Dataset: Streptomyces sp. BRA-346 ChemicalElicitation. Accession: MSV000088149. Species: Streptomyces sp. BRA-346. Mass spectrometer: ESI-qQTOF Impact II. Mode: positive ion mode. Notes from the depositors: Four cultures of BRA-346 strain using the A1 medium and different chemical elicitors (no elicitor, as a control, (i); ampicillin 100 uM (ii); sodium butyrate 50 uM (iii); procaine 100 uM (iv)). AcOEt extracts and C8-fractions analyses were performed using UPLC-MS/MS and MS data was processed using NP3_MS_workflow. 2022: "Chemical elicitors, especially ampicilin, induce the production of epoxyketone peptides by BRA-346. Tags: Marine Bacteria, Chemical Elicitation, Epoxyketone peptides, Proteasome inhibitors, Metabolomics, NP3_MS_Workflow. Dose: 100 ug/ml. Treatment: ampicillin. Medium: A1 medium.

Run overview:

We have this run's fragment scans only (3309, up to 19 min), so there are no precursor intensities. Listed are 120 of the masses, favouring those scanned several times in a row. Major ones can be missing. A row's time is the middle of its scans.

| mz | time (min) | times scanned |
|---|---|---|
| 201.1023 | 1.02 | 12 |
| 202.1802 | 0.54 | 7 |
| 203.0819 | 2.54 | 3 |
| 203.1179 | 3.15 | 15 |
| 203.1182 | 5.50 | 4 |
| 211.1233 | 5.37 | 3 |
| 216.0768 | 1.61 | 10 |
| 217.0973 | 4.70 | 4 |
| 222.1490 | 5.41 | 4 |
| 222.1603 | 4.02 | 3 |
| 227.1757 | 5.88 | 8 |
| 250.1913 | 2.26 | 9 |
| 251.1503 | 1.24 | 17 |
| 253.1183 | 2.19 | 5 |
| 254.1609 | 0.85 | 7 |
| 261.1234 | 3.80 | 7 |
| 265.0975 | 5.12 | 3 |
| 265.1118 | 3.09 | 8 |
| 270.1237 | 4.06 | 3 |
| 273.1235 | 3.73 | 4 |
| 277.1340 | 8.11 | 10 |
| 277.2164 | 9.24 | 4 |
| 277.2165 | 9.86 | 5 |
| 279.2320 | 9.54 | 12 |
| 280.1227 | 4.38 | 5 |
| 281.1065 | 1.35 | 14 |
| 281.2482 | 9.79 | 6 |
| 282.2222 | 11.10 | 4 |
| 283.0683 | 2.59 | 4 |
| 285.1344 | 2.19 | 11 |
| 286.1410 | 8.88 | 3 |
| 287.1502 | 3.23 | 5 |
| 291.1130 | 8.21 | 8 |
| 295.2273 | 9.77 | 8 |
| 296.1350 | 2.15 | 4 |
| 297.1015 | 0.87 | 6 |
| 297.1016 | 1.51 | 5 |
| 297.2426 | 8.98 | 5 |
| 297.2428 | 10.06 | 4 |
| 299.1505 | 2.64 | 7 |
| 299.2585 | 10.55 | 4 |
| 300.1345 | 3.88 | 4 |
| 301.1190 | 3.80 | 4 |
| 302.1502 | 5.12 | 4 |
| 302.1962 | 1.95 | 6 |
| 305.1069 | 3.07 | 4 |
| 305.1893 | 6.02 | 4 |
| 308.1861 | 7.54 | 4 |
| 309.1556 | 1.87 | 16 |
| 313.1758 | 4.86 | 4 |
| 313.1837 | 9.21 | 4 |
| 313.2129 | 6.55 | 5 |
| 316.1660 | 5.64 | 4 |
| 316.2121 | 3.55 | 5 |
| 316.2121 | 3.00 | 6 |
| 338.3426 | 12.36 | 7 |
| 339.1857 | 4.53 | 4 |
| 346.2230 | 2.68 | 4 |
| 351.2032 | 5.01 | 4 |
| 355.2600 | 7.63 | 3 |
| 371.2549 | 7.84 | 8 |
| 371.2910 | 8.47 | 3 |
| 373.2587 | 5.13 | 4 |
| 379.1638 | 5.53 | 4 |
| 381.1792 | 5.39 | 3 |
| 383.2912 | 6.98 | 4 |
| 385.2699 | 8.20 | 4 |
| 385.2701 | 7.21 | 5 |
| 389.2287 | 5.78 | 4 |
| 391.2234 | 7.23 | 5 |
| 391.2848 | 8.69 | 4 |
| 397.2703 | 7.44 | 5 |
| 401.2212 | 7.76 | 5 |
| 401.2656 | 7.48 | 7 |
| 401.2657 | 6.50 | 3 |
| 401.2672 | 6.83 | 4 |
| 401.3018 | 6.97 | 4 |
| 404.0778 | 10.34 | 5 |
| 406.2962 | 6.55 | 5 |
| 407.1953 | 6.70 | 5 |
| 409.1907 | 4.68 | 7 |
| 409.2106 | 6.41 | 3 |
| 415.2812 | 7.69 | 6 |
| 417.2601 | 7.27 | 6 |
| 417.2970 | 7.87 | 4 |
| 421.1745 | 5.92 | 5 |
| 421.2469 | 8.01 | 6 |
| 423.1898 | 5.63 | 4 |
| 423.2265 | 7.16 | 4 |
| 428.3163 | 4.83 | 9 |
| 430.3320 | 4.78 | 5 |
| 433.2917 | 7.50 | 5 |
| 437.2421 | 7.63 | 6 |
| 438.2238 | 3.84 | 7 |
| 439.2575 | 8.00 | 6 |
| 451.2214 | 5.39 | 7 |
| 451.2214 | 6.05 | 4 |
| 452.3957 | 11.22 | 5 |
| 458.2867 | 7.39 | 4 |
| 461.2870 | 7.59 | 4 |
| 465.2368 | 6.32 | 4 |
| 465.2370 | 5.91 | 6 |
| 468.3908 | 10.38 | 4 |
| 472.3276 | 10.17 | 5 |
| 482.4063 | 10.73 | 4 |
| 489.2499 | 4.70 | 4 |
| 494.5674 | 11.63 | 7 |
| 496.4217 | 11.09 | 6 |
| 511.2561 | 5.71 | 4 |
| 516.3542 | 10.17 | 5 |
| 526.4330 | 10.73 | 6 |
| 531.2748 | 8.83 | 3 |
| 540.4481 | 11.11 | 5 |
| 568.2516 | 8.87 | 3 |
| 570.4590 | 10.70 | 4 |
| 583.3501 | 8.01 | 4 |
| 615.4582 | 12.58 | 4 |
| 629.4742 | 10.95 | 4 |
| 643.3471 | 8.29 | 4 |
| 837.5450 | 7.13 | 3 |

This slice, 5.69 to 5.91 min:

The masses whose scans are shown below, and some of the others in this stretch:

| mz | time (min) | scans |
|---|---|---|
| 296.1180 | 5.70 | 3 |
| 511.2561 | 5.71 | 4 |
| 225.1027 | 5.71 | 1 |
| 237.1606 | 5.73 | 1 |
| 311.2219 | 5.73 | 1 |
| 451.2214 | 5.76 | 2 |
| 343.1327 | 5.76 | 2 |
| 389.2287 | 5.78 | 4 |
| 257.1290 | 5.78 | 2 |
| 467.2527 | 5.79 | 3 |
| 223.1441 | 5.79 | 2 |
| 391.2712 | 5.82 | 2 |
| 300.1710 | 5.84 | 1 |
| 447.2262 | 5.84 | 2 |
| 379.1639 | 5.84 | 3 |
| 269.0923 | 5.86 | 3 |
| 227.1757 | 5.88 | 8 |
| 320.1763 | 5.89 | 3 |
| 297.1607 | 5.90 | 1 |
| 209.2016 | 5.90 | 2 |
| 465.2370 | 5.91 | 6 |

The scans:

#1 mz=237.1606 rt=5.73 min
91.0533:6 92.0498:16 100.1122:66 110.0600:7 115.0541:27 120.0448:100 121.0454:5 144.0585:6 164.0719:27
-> Procaine, C13H20N2O2, [M+H]+, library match (level 2). SMILES CCN(CC)CCOC(=O)c1ccc(N)cc1. Class: Benzene and substituted derivatives.
Peak formulas, by exact mass:
92.0498: C6H6N+
100.1122: C6H14N+
120.0448: C7H6NO+ (*C(=O)c1ccc(N)cc1)
164.0719: C9H10NO2+ (*CCOC(=O)c1ccc(N)cc1)

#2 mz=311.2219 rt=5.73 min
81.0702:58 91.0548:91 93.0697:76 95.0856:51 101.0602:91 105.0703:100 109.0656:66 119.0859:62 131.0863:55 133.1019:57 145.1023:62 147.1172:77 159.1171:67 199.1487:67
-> The ion is C18H31O4+.
Peak formulas, by exact mass:
81.0702: C6H9+
91.0548: C7H7+
93.0697: C7H9+
95.0856: C7H11+
101.0602: C5H9O2+
105.0703: C8H9+
109.0656: C7H9O+
119.0859: C9H11+
131.0863: C10H11+
133.1019: C10H13+
145.1023: C11H13+
147.1172: C11H15+
159.1171: C12H15+
199.1487: C15H19+

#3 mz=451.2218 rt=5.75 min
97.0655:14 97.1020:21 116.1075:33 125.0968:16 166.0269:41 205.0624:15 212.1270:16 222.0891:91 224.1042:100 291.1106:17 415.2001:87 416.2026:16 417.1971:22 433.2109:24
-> Losses from the precursor: H2O to 433.2109. By mass alone: 125.0968 C8H13O+, 97.1020 C7H13+, 97.0655 C6H9O+.

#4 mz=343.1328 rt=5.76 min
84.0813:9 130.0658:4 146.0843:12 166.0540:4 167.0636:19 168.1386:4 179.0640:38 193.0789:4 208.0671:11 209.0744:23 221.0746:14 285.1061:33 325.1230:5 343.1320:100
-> Losses from the precursor: H2O to 325.1230. By mass alone: 130.0658 C9H8N+, 84.0813 C5H10N+. Commonly read as 84.0813 (lysine or pipecolate immonium), though other structures fit.

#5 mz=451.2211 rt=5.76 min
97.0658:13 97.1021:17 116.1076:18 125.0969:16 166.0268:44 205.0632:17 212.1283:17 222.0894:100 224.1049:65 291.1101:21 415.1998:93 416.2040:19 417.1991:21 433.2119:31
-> Losses from the precursor: H2O to 433.2119, 2 H2O to 415.1998. By mass alone: 125.0969 C8H13O+, 116.1076 C6H14NO+, 97.1021 C7H13+, 97.0658 C6H9O+.

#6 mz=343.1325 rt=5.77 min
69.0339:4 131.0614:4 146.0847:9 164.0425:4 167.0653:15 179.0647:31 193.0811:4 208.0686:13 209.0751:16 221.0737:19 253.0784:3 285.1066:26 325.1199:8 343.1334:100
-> By mass alone: 131.0614 C8H7N2+, 69.0339 C4H5O+.

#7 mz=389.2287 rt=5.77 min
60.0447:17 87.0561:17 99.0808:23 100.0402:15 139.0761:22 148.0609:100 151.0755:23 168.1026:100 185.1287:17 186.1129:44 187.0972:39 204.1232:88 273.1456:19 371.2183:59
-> Likely formula C18H32N2O7 ([M+H]+, ion C18H33N2O7+).
Peak formulas, by exact mass:
60.0447: C2H6NO+
87.0561: C3H7N2O+
99.0808: C6H11O+
100.0402: C4H6NO2+
139.0761: C8H11O2+
148.0609: C5H10NO4+
151.0755: C9H11O2+
168.1026: C9H14NO2+
185.1287: C9H17N2O2+
186.1129: C9H16NO3+
187.0972: C9H15O4+
204.1232: C9H18NO4+
273.1456: C12H21N2O5+
371.2183: C18H31N2O6+

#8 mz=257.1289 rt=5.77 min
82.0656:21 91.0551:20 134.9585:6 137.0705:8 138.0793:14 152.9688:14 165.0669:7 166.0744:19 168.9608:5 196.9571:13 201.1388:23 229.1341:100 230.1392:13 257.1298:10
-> The ion is C15H17N2O2+. Likely class: Carboxylic acids and derivatives.
Peak formulas, by exact mass:
82.0656: C5H8N+
91.0551: C7H7+
138.0793: C7H10N2O+•
165.0669: C8H9N2O2+
166.0744: C8H10N2O2+•
201.1388: C13H17N2+
229.1341: C14H17N2O+
257.1298: C15H17N2O2+ (precursor)

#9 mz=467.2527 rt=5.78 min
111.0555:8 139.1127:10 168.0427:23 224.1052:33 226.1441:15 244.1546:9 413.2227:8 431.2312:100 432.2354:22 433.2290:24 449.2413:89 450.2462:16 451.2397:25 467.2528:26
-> Losses from the precursor: 2 H2O to 431.2312. By mass alone: 139.1127 C9H15O+, 111.0555 C5H7N2O+. Ranked ion formulas (unconfirmed): C25H36N2NaO5+, score 0.13.

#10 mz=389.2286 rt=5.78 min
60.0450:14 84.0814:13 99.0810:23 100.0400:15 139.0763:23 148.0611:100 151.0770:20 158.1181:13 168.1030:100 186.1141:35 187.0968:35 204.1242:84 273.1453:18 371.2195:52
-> Likely formula C18H32N2O7 ([M+H]+, ion C18H33N2O7+).
Peak formulas, by exact mass:
60.0450: C2H6NO+
84.0814: C5H10N+
99.0810: C6H11O+
100.0400: C4H6NO2+
139.0763: C8H11O2+
148.0611: C5H10NO4+
151.0770: C9H11O2+
158.1181: C8H16NO2+
168.1030: C9H14NO2+
186.1141: C9H16NO3+
187.0968: C9H15O4+
204.1242: C9H18NO4+
273.1453: C12H21N2O5+
371.2195: C18H31N2O6+

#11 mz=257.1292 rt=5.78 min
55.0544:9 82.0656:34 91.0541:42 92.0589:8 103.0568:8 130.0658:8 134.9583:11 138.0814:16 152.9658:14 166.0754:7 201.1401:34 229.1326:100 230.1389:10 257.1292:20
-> The ion is C15H17N2O2+.

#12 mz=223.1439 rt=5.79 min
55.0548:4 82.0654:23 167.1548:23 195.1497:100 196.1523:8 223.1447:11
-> The ion is C12H19N2O2+. Likely class: Carboxylic acids and derivatives.
Peak formulas, by exact mass:
55.0548: C4H7+
82.0654: C5H8N+
167.1548: C10H19N2+
195.1497: C11H19N2O+
223.1447: C12H19N2O2+ (precursor)

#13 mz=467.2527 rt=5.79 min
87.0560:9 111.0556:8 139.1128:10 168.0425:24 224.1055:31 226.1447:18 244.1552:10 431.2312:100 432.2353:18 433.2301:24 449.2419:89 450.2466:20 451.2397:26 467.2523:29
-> Losses from the precursor: H2O to 449.2419, 2 H2O to 431.2312. By mass alone: 139.1128 C9H15O+, 111.0556 C5H7N2O+, 87.0560 C3H7N2O+.

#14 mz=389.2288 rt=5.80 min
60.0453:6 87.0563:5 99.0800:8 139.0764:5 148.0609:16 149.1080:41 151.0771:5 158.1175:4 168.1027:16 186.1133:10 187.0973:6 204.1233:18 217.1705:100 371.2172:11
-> The ion is C18H33N2O7+. This scan alone may not settle the call.

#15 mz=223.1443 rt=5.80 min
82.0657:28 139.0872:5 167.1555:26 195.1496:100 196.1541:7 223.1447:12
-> The ion is C12H19N2O2+. Likely class: Carboxylic acids and derivatives.
Peak formulas, by exact mass:
82.0657: C5H8N+
139.0872: C7H11N2O+
167.1555: C10H19N2+
195.1496: C11H19N2O+
223.1447: C12H19N2O2+ (precursor)

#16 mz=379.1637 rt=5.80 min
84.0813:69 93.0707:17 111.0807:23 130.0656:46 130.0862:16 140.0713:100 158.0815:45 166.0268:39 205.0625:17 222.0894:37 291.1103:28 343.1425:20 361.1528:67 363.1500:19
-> Losses from the precursor: 2 H2O to 343.1425. By mass alone: 140.0713 C7H10NO2+, 130.0656 C9H8N+, 93.0707 C7H9+, 84.0813 C5H10N+. Commonly read as 130.0656 (indole methylene), 84.0813 (lysine or pipecolate immonium), though other structures fit. Ranked ion formulas (unconfirmed): C20H24N2NaO4+, score 0.11.

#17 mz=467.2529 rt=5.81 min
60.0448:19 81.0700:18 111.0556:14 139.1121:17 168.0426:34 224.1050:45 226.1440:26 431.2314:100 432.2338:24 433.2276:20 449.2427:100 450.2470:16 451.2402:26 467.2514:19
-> Losses from the precursor: H2O to 449.2427, 2 H2O to 431.2314. By mass alone: 111.0556 C5H7N2O+, 81.0700 C6H9+, 60.0448 C2H6NO+.

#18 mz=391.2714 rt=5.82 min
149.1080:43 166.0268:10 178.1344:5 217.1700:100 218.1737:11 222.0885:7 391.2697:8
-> By mass alone: 149.1080 C9H13N2+. Ranked ion formulas (unconfirmed): C21H35N4O3+, score 0.17.

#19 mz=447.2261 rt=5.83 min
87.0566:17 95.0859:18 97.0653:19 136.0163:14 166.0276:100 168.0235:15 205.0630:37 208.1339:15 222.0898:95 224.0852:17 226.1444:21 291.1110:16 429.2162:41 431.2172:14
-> Losses from the precursor: H2O to 429.2162. By mass alone: 97.0653 C6H9O+, 95.0859 C7H11+.

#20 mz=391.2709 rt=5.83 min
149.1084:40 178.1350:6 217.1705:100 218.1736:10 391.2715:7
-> By mass alone: 149.1084 C9H13N2+. Ranked ion formulas (unconfirmed): C21H35N4O3+, score 0.44.

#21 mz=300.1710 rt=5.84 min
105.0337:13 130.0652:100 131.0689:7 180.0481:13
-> Likely formula C17H21N3O2 ([M+H]+, ion C17H22N3O2+).
Peak formulas, by exact mass:
105.0337: C7H5O+
130.0652: C9H8N+

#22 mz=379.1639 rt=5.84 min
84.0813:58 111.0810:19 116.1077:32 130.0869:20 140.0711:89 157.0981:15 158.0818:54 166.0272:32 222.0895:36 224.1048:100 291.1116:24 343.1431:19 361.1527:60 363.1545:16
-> Losses from the precursor: 2 H2O to 343.1431. By mass alone: 130.0869 C6H12NO2+, 116.1077 C6H14NO+, 111.0810 C7H11O+, 84.0813 C5H10N+. Commonly read as 84.0813 (lysine or pipecolate immonium), though other structures fit.

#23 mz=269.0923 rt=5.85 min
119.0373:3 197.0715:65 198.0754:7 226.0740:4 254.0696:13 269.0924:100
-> Likely formula C15H12N2O3 ([M+H]+, ion C15H13N2O3+).
Ranked candidates for C15H12N2O3 [M+H]+:
2-(4-hydroxy-3-methoxyphenyl)-3H-quinazolin-4-one, COc1cc(-c2nc3ccccc3c(=O)[nH]2)ccc1O 0.12
other 0.88
Peak formulas, by exact mass:
197.0715: C12H9N2O+
254.0696: C14H10N2O3+•
269.0924: C15H13N2O3+ (precursor)

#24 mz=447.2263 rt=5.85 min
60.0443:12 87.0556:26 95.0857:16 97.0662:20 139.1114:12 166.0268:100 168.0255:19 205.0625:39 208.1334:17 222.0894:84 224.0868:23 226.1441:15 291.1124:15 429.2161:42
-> Losses from the precursor: H2O to 429.2161. By mass alone: 95.0857 C7H11+, 87.0556 C3H7N2O+, 60.0443 C2H6NO+.

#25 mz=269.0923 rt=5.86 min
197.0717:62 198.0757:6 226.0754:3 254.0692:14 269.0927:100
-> Likely formula C15H12N2O3 ([M+H]+, ion C15H13N2O3+).
Ranked candidates for C15H12N2O3 [M+H]+:
2-(4-hydroxy-3-methoxyphenyl)-3H-quinazolin-4-one, COc1cc(-c2nc3ccccc3c(=O)[nH]2)ccc1O 0.12
other 0.88
Peak formulas, by exact mass:
197.0717: C12H9N2O+
254.0692: C14H10N2O3+•
269.0927: C15H13N2O3+ (precursor)

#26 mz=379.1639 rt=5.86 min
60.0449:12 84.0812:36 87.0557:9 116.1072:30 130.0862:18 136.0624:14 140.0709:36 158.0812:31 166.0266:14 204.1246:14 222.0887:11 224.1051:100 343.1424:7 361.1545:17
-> Losses from the precursor: H2O to 361.1545. By mass alone: 87.0557 C3H7N2O+, 84.0812 C5H10N+, 60.0449 C2H6NO+. Commonly read as 84.0812 (lysine or pipecolate immonium), though other structures fit.

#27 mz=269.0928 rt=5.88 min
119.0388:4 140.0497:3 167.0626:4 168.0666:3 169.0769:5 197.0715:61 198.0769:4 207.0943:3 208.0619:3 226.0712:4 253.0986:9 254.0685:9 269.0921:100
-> Likely formula C15H12N2O3 ([M+H]+, ion C15H13N2O3+).
Ranked candidates for C15H12N2O3 [M+H]+:
2-(4-hydroxy-3-methoxyphenyl)-3H-quinazolin-4-one, COc1cc(-c2nc3ccccc3c(=O)[nH]2)ccc1O 0.11
other 0.89
Peak formulas, by exact mass:
140.0497: C10H6N+
169.0769: C11H9N2+
197.0715: C12H9N2O+
254.0685: C14H10N2O3+•
269.0921: C15H13N2O3+ (precursor)

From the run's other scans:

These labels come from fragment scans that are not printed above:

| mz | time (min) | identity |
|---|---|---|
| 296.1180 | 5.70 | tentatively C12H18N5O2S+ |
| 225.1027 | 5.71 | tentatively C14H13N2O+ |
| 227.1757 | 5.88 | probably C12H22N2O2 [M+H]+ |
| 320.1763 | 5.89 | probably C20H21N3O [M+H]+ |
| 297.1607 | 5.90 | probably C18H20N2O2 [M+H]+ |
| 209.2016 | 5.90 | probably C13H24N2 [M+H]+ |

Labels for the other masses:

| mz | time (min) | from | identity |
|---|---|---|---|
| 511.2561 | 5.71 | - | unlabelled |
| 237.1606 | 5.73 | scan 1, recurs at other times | putatively Procaine, C13H20N2O2 [M+H]+ (perhaps background, or a peak's tail) |
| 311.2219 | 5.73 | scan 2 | C18H31O4+ |
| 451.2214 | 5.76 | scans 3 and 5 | unlabelled |
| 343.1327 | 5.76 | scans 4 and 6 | unlabelled |
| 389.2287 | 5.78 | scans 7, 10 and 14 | probably C18H32N2O7 [M+H]+ |
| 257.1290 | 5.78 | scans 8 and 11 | C15H17N2O2+ |
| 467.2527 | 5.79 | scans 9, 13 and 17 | unlabelled |
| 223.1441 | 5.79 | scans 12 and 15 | C12H19N2O2+ |
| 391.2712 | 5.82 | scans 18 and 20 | unlabelled |
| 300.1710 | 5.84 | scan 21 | probably C17H21N3O2 [M+H]+ |
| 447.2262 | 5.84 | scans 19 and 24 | unlabelled |
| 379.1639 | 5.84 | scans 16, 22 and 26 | unlabelled |
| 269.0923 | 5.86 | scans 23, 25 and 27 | probably C15H12N2O3 [M+H]+ |
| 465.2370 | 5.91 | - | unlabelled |